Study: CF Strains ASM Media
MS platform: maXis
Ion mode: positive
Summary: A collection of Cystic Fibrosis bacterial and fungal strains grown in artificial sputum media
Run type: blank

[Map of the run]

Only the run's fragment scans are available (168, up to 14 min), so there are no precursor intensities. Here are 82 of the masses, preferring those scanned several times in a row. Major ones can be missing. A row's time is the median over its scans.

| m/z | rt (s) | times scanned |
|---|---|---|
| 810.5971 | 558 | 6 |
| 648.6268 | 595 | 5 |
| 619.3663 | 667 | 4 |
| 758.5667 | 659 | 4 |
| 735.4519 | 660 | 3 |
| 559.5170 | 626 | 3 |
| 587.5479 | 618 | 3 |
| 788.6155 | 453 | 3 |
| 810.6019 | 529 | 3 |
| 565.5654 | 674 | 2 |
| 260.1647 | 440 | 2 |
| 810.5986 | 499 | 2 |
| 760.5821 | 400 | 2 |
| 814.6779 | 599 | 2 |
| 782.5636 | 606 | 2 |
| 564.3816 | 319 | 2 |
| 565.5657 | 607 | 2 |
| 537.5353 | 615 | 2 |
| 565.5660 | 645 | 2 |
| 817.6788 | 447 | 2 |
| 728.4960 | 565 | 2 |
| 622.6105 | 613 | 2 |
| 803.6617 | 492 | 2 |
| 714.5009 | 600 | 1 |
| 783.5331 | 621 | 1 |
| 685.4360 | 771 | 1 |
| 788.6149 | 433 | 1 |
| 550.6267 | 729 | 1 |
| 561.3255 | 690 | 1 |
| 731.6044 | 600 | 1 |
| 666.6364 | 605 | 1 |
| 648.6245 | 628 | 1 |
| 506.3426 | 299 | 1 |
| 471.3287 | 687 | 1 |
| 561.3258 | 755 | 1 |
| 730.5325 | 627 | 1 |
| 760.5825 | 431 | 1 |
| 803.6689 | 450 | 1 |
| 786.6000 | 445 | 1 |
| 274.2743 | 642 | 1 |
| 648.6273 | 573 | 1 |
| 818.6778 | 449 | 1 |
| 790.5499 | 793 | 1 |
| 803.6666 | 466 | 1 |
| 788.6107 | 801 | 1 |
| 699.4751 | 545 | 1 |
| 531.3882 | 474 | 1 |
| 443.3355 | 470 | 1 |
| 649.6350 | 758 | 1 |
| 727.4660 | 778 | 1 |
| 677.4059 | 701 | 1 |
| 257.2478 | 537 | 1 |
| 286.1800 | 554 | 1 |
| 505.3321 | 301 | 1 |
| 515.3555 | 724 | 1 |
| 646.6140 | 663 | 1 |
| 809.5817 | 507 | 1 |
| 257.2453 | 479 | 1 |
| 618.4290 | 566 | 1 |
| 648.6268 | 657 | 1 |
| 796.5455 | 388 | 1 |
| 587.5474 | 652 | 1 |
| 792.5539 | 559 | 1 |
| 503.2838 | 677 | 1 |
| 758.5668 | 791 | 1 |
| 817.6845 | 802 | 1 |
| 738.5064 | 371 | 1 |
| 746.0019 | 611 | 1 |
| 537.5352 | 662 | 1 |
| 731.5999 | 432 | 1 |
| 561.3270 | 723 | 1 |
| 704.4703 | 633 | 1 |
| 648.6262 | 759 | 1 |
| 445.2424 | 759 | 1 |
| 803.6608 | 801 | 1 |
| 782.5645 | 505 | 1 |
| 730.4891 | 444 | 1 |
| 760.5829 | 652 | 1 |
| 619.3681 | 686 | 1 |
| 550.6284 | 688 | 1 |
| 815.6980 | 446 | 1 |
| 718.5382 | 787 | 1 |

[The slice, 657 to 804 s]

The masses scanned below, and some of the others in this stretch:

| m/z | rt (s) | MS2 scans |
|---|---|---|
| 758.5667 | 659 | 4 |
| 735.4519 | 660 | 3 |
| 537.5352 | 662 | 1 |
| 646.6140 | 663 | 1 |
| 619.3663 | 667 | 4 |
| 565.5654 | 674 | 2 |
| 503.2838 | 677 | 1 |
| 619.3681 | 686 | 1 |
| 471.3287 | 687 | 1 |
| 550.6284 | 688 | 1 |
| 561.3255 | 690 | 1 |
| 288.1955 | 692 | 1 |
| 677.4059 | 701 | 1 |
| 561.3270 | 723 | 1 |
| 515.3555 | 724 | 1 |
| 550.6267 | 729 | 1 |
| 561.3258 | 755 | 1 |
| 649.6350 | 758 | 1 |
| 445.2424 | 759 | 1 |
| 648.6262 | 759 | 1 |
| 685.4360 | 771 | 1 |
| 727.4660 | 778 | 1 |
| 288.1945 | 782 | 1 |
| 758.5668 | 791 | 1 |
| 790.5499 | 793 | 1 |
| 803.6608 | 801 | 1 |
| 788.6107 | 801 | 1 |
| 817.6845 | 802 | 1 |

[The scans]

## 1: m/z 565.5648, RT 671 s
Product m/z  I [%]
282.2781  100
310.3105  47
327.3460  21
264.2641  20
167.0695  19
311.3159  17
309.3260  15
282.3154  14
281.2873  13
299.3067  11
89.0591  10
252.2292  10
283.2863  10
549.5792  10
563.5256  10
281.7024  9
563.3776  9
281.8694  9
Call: [M+H]+ of C36H72N2O2; a weak lead is N-[2-(hexadecanoylamino)ethyl]octadecanamide, CCCCCCCCCCCCCCCCCC(=O)NCCNC(=O)CCCCCCCCCCCCCCC or something close to it. This scan alone may not settle the call.
Fragment ions: m/z 310.3105 C20H40NO+; m/z 309.3260 C20H41N2+; m/z 299.3067 C18H39N2O+; m/z 282.3154 C19H40N+; m/z 282.2781 C18H36NO+

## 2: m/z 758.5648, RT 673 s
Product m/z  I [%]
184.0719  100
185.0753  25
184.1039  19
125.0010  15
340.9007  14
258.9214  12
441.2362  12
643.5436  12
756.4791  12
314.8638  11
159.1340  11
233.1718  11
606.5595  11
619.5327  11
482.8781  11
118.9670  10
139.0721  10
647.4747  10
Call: C42H81NO8P+; most likely C42H80NO8P as [M+H]+. No structure assigned.
Fragment ions: m/z 647.4747 C39H68O5P+; m/z 643.5436 C38H76O5P+; m/z 619.5327 C39H71O5+; m/z 606.5595 C35H77NO4P+; m/z 125.0010 C2H6O4P+

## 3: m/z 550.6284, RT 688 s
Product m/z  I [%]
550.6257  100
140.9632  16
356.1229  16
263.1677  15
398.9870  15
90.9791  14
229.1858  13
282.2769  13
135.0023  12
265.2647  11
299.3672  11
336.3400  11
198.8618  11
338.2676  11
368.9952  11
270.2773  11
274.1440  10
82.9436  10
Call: Ion formula probably C38H80N+. Some main peaks are unassigned, so the spectrum may be mixed.

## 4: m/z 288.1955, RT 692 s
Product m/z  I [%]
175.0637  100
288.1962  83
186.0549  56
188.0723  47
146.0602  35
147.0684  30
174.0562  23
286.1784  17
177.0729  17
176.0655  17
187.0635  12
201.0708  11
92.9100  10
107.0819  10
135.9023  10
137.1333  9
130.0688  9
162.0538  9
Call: Composition C18H26NO2+; not identified further.

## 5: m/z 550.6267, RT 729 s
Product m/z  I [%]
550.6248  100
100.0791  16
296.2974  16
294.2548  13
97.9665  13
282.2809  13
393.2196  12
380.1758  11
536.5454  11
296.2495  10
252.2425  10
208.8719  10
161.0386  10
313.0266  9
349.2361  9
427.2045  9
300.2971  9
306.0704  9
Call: Ion formula probably C38H80N+. This scan alone may not settle the call. Some main peaks are unassigned, so the spectrum may be mixed.

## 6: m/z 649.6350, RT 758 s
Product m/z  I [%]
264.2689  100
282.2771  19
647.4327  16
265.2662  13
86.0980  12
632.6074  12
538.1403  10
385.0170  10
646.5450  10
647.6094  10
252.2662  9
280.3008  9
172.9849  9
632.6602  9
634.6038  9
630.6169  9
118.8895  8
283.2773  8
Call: A weak lead: Cer 42:2;O2, C42H81NO3, [M+H]+. What was isolated is the M+1 isotope of that ion.

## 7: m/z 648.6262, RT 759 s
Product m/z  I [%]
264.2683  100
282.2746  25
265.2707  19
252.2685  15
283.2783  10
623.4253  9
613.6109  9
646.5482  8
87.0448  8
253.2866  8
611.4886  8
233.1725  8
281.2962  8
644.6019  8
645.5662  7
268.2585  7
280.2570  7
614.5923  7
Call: C42H82NO3+; most likely C42H81NO3 as [M+H]+. No structure assigned.
Fragment ions: m/z 614.5923 C41H76NO2+; m/z 264.2683 C18H34N+; m/z 252.2685 C17H34N+; m/z 87.0448 C4H7O2+

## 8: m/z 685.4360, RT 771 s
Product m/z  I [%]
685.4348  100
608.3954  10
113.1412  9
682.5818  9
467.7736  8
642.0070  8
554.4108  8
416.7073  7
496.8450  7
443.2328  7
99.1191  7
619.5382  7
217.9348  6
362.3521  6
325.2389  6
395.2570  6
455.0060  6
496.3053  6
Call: Composition C42H63NaO4P+; not identified further. Another ion of the same compound would help confirm this.

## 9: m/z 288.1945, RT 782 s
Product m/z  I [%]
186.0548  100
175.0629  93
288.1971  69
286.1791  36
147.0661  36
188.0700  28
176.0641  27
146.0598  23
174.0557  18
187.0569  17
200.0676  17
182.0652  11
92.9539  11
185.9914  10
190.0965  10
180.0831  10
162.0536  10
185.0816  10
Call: Composition C18H26NO2+; not identified further. This scan alone may not settle the call.

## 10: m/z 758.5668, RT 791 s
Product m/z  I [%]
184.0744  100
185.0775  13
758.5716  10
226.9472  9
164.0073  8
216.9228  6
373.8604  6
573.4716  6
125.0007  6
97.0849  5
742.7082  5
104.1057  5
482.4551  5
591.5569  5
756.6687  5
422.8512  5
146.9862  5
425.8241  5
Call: Probably PC 34:2, C42H80NO8P, as [M+H]+.
Fragment ions: m/z 758.5716 C42H81NO8P+ (precursor); m/z 482.4551 C30H60NO3+; m/z 125.0007 C2H6O4P+; m/z 104.1057 C5H14NO+

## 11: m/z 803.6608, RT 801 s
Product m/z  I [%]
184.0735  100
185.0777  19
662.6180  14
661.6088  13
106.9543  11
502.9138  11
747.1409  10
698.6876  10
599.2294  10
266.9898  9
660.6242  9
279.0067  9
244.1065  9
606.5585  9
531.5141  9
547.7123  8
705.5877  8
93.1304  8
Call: A weak lead: SM 40:1;O3, C45H91N2O7P, [M+H]+. This scan alone may not settle the call.
Fragment ions: m/z 705.5877 C39H82N2O6P+; m/z 662.6180 C39H85NO4P+

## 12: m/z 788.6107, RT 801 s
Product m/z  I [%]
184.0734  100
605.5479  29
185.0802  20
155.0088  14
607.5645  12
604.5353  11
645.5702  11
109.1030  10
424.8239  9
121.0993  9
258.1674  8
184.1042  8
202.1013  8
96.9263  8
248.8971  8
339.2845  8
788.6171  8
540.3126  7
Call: Composition C44H87NO8P+; not identified further. This scan alone may not settle the call.
Fragment ions: m/z 788.6171 C44H87NO8P+ (precursor); m/z 607.5645 C39H75O4+; m/z 605.5479 C39H73O4+; m/z 185.0802 C9H13O4+

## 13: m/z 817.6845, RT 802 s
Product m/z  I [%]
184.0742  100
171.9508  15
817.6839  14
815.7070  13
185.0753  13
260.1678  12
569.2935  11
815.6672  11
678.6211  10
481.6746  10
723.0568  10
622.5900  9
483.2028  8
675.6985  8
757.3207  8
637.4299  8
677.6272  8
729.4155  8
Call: A weak lead: PC O-38:2, C46H90NO7P, [M+NH4]+. This scan alone may not settle the call.
Fragment ions: m/z 817.6839 C46H94N2O7P+ (precursor); m/z 678.6211 C39H85NO5P+; m/z 677.6272 C39H86N2O4P+; m/z 622.5900 C43H76NO+

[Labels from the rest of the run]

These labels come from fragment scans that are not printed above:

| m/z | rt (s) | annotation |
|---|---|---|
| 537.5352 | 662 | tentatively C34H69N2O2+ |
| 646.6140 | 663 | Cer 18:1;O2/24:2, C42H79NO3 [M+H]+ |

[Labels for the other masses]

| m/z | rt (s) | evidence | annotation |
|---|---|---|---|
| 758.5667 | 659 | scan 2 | probably C42H80NO8P [M+H]+ |
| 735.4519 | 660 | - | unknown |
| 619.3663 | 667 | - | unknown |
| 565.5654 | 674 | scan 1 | tentatively N-[2-(hexadecanoylamino)ethyl]octadecanamide or an isomer, C36H72N2O2 [M+H]+, usually a lab contaminant |
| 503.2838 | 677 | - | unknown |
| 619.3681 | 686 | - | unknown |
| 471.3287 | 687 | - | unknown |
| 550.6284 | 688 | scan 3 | tentatively C38H80N+ (the spectrum may be mixed) |
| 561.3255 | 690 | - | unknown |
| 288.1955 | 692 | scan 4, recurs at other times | probably C18H26NO2+ (perhaps background, or a peak's tail) |
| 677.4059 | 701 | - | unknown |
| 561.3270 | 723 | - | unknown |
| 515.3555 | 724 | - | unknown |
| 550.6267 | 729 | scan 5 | tentatively C38H80N+ (the spectrum may be mixed) |
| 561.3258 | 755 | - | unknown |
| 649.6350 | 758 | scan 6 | perhaps an isotope peak of C42H82NO3+ |
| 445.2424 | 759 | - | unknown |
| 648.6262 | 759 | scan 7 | probably C42H81NO3 [M+H]+ |
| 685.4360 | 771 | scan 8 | probably C42H63NaO4P+ |
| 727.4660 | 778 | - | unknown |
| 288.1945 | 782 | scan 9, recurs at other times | probably C18H26NO2+ (perhaps background, or a peak's tail) |
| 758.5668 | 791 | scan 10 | likely PC 34:2, C42H80NO8P [M+H]+ |
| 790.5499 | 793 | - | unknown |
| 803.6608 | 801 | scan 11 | tentatively SM 40:1;O3, C45H91N2O7P [M+H]+ |
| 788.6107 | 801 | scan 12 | probably C44H87NO8P+ |
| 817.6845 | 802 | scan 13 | tentatively PC O-38:2, C46H90NO7P [M+NH4]+ |